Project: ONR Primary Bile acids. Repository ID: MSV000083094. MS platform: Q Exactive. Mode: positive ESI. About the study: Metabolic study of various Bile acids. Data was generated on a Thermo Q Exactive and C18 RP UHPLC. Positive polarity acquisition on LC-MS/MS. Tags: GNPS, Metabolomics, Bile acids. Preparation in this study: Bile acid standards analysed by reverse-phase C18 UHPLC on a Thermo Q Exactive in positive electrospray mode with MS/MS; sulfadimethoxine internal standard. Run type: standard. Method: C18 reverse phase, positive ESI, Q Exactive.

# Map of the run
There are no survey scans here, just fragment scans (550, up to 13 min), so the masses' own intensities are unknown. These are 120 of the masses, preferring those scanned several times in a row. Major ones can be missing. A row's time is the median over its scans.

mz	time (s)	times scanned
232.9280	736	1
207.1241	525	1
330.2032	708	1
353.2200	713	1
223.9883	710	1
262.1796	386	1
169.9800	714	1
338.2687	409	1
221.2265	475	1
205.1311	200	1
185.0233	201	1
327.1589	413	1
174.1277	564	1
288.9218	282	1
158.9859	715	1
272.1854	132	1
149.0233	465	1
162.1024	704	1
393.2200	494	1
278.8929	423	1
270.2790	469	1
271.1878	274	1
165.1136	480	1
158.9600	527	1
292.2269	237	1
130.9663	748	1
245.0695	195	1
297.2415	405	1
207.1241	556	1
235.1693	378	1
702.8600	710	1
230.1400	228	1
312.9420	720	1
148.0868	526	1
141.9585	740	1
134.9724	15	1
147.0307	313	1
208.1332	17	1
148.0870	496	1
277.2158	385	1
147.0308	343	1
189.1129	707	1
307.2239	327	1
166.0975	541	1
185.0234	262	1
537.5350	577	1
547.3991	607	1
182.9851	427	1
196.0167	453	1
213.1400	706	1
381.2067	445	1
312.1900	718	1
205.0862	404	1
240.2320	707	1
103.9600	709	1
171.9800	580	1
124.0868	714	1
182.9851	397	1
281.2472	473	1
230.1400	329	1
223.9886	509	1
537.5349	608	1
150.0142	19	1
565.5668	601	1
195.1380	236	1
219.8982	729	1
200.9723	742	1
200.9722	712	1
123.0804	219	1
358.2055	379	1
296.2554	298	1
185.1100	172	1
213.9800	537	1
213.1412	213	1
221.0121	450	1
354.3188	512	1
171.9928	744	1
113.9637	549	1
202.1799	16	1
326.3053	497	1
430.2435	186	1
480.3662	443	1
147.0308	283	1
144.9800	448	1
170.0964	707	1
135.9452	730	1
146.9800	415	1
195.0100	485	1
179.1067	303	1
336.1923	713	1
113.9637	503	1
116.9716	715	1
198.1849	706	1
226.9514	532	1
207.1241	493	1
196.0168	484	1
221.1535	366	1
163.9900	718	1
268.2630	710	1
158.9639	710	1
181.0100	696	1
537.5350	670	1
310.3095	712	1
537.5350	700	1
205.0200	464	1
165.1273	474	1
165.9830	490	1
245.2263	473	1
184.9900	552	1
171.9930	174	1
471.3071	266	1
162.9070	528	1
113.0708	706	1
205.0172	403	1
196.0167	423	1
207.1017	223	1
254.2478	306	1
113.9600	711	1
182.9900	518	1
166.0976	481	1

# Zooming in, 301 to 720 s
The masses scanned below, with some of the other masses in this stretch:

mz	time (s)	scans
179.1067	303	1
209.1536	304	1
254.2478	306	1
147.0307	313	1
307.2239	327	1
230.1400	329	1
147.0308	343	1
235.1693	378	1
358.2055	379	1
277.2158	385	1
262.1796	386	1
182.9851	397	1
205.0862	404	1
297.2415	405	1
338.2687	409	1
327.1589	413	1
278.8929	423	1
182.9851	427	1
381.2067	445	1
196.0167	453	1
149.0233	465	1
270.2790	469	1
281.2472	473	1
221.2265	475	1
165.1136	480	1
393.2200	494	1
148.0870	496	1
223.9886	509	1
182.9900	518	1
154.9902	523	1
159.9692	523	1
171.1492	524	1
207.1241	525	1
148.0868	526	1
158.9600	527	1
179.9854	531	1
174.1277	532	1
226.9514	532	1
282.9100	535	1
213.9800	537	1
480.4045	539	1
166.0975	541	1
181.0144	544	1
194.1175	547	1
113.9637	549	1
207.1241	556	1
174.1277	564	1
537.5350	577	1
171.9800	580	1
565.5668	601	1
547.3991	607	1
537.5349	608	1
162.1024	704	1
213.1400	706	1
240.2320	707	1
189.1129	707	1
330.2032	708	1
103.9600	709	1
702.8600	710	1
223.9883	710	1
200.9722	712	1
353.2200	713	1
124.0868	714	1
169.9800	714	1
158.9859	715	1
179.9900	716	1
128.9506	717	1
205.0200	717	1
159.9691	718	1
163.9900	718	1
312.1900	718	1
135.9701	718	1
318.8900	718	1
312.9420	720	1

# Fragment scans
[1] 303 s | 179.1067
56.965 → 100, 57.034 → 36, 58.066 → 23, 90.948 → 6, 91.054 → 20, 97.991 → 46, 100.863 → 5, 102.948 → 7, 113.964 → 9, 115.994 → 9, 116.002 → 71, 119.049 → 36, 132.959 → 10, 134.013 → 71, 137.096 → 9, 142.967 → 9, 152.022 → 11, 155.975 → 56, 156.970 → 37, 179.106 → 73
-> Best ion formula, uncertain: C11H15O2+. This scan alone may not settle the call. Some main peaks are unassigned, so the spectrum may be mixed.

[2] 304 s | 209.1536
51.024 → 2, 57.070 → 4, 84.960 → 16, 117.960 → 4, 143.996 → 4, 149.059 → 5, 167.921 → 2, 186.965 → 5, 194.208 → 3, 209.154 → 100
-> Best ion formula, uncertain: C13H21O2+. This scan alone may not settle the call.

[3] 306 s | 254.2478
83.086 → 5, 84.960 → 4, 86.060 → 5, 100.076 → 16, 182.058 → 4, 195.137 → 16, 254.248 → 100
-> Composition C16H32NO+; not identified further. Estimated probability 1.00.
Annotated peaks: 83.086 C6H11+; 86.060 C4H8NO+; 100.076 C5H10NO+; 254.248 C16H32NO+ precursor

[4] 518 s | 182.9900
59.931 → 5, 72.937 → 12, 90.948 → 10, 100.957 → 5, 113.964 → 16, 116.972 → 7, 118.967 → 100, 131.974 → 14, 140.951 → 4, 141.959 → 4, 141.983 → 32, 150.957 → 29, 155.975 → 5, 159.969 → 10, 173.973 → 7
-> Likely inorganic or metal-containing ion. Estimated probability 0.80.

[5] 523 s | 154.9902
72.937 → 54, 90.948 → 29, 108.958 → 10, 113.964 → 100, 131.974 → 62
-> Likely inorganic or metal-containing ion. Estimated probability 0.80.

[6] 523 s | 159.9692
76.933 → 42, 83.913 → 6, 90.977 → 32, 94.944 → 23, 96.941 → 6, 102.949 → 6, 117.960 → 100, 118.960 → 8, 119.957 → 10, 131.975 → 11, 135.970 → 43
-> Likely inorganic or metal-containing ion. Estimated probability 0.80.

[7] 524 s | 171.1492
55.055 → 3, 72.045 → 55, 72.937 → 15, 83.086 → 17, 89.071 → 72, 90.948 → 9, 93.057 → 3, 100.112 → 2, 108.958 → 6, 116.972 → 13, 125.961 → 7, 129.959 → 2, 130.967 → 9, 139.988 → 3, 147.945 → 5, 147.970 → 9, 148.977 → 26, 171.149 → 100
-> Tentatively 3-Cyclohexyl-1,1-dimethylurea, CN(C)C(=O)NC1CCCCC1 (C9H18N2O, [M+H]+). Estimated probability 0.58.
Structure candidates for C9H18N2O [M+H]+, most likely first: 3-Cyclohexyl-1,1-dimethylurea, CN(C)C(=O)NC1CCCCC1 (58%); something else (42%)
Annotated peaks: 72.045 C3H6NO+ loss of C6H13N; 83.086 C6H11+ loss of C3H8N2O; 89.071 C3H9N2O+ loss of C6H10; 171.149 C9H19N2O+ precursor

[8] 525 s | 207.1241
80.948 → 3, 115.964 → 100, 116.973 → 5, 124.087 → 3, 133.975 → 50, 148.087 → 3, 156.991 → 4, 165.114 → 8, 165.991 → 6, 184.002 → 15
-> Composition C10H15N4O+; not identified further. Another ion of the same compound would help confirm this. Some main peaks are unassigned, so the spectrum may be mixed.

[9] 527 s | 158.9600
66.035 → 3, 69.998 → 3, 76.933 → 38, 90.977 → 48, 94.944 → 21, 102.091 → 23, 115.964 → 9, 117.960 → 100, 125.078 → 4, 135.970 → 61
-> Likely inorganic or metal-containing ion. Estimated probability 0.80.

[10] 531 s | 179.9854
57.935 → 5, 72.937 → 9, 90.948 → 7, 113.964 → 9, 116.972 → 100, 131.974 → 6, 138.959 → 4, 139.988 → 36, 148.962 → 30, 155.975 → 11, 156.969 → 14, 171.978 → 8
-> Probably not a sample metabolite as such: iron adduct ion, FeC5H6N3O+. Estimated probability 0.97.

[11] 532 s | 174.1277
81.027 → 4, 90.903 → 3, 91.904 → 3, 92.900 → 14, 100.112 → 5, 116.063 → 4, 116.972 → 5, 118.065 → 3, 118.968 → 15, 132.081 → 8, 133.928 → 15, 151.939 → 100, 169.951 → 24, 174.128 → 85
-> Composition C12H16N+; not identified further. This scan alone may not settle the call. Some main peaks are unassigned, so the spectrum may be mixed.

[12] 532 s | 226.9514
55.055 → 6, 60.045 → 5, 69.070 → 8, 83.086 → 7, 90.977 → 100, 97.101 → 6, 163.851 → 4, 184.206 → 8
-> Likely salt cluster ion. Estimated probability 0.95.

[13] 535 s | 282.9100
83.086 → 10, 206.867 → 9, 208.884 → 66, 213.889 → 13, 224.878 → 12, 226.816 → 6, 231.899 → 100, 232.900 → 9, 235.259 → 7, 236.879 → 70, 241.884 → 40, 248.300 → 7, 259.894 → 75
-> Likely inorganic or metal-containing ion. Estimated probability 0.80.

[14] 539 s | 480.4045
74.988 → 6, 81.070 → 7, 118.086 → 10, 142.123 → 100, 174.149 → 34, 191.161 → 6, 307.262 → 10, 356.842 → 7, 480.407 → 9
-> Best ion formula, uncertain: C29H54NO4+. Estimated probability 0.84.
Structure candidates for C29H53NO4 [M+H]+, most likely first: CCCCCC=CCC=CCCCCCCCC(=O)OCCCOC(=O)CCCN(CC)CC (14%); something else (86%)
Annotated peaks: 81.070 C6H9+; 118.086 C5H12NO2+; 142.123 C8H16NO+; 174.149 C9H20NO2+; 307.262 C20H35O2+; 480.407 C29H54NO4+ precursor

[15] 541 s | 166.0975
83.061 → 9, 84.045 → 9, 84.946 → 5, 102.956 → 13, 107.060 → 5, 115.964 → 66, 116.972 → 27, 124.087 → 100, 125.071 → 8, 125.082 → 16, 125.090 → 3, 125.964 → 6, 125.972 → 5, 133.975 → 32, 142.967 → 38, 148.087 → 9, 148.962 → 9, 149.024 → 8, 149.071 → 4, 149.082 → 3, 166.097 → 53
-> C8H12N3O+; most likely C8H11N3O as [M+H]+. No structure assigned. Some main peaks are unassigned, so the spectrum may be mixed.

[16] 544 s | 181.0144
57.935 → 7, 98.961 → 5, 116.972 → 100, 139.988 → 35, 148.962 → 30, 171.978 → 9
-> Likely inorganic or metal-containing ion. Estimated probability 0.80.

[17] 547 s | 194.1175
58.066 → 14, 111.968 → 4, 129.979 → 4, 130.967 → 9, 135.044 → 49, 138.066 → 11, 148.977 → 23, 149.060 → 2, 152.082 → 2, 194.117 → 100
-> C11H16NO2+; most likely C11H16NO2 as [M]+. No structure assigned. Estimated probability 0.73.
Structure candidates for C11H16NO2 [M]+, most likely first: (3-carboxyphenyl)methyl-trimethylazanium, C[N+](C)(C)Cc1cccc(C(=O)O)c1 (42%); (4-carboxyphenyl)methyl-trimethylazanium, C[N+](C)(C)Cc1ccc(C(=O)O)cc1 (18%); something else (40%)
Annotated peaks: 58.066 C3H8N+; 135.044 C8H7O2+ loss of C3H9N; 194.117 C11H16NO2+ precursor

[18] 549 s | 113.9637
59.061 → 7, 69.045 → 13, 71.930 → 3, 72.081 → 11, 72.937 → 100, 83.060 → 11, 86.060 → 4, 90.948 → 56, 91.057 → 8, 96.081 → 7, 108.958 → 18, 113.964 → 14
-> Probably not a sample metabolite as such: iron adduct ion, FeC2H4NO+. Estimated probability 0.97.

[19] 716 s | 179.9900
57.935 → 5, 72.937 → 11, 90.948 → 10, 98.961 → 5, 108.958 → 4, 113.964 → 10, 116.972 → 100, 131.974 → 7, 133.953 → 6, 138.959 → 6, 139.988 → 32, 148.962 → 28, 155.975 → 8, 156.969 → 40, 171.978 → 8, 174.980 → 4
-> Likely inorganic or metal-containing ion. Estimated probability 0.80.

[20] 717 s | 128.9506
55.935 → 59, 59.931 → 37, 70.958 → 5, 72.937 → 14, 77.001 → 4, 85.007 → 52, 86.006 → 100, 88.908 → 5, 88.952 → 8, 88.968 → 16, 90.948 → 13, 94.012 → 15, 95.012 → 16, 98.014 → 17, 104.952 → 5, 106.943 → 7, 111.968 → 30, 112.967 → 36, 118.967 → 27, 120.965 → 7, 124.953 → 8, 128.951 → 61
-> Likely inorganic or metal-containing ion. Estimated probability 0.80.

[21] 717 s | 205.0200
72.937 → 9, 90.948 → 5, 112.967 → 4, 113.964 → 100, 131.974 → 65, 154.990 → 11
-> Likely inorganic or metal-containing ion. Estimated probability 0.80.

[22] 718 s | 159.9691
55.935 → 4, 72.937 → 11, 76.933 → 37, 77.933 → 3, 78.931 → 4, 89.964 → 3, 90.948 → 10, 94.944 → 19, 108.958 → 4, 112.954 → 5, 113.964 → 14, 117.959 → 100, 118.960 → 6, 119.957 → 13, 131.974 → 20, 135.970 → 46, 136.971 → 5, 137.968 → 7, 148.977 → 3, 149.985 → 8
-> Likely inorganic or metal-containing ion. Estimated probability 0.80.

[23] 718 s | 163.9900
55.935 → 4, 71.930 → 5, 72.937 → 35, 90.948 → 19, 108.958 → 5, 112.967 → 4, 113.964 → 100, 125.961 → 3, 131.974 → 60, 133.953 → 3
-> Likely inorganic or metal-containing ion. Estimated probability 0.80.

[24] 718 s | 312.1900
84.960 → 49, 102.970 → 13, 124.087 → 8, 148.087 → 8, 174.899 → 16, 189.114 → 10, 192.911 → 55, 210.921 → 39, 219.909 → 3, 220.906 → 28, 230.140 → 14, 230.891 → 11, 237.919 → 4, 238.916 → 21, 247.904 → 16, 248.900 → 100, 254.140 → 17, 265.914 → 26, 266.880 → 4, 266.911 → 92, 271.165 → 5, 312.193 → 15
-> No confident match or formula.

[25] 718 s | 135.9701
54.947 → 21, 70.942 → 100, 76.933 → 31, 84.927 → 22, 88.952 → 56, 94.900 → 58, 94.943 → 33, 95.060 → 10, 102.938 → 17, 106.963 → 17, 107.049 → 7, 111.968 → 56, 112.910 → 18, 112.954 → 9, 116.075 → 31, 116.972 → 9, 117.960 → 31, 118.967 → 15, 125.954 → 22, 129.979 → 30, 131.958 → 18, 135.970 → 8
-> Likely inorganic or metal-containing ion. Estimated probability 0.80.

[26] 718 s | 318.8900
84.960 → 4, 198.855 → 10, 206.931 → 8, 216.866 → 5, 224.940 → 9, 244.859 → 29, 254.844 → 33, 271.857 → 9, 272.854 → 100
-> Likely inorganic or metal-containing ion. Estimated probability 0.80.

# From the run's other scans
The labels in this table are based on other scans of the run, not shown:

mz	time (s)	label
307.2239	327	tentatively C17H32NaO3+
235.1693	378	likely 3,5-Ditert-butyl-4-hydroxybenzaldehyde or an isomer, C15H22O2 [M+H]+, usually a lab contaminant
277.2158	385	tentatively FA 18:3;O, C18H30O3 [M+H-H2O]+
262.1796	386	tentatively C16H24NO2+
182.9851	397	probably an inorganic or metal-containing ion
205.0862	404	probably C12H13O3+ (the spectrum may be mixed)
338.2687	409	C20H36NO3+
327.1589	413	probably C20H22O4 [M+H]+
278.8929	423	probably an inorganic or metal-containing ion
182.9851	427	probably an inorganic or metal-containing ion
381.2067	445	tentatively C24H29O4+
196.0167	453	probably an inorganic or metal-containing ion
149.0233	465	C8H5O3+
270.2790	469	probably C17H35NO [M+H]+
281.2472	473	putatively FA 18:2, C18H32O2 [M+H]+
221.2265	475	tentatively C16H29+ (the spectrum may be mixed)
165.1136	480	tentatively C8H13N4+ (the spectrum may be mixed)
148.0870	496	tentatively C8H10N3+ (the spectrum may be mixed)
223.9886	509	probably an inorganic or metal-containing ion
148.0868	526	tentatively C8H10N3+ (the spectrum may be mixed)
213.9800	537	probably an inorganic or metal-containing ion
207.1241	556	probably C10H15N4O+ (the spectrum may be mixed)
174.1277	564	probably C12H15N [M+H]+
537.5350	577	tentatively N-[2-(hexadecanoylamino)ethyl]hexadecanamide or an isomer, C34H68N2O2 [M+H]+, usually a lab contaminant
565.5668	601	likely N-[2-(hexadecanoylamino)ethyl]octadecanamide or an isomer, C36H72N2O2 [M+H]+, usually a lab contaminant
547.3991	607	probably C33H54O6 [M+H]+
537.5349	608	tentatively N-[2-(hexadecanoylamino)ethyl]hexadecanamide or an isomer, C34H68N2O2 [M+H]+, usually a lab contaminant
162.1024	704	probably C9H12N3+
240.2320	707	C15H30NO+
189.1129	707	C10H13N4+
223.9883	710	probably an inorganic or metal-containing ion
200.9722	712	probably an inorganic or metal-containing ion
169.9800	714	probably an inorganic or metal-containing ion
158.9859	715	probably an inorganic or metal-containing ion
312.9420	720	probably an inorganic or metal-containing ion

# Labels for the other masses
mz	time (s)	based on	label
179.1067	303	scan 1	tentatively C11H15O2+ (the spectrum may be mixed)
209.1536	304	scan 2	tentatively C13H21O2+
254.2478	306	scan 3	C16H32NO+
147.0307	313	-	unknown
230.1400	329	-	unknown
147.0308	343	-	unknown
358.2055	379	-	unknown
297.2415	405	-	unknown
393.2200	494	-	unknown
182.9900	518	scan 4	probably an inorganic or metal-containing ion
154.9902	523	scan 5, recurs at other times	probably an inorganic or metal-containing ion (perhaps background, or a peak's tail)
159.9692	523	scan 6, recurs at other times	probably an inorganic or metal-containing ion (perhaps background, or a peak's tail)
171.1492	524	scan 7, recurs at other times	tentatively 3-Cyclohexyl-1,1-dimethylurea, C9H18N2O [M+H]+ (perhaps background, or a peak's tail)
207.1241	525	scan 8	probably C10H15N4O+ (the spectrum may be mixed)
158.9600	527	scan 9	probably an inorganic or metal-containing ion
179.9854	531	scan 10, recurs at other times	probably an iron adduct ion (perhaps background, or a peak's tail)
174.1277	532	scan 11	probably C12H16N+ (the spectrum may be mixed)
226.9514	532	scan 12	probably a salt cluster ion
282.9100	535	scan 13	probably an inorganic or metal-containing ion
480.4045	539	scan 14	tentatively C29H54NO4+
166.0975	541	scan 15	probably C8H11N3O [M+H]+ (the spectrum may be mixed)
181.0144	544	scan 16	probably an inorganic or metal-containing ion
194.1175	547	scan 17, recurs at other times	probably C11H16NO2 [M]+ (perhaps background, or a peak's tail)
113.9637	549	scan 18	probably an iron adduct ion
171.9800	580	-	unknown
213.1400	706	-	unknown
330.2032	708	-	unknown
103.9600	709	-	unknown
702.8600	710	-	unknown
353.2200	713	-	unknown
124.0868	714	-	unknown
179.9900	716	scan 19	probably an inorganic or metal-containing ion
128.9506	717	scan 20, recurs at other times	probably an inorganic or metal-containing ion (perhaps background, or a peak's tail)
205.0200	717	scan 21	probably an inorganic or metal-containing ion
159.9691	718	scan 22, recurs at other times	probably an inorganic or metal-containing ion (perhaps background, or a peak's tail)
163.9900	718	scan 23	probably an inorganic or metal-containing ion
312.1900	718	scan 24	unknown
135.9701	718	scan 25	probably an inorganic or metal-containing ion
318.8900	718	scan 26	probably an inorganic or metal-containing ion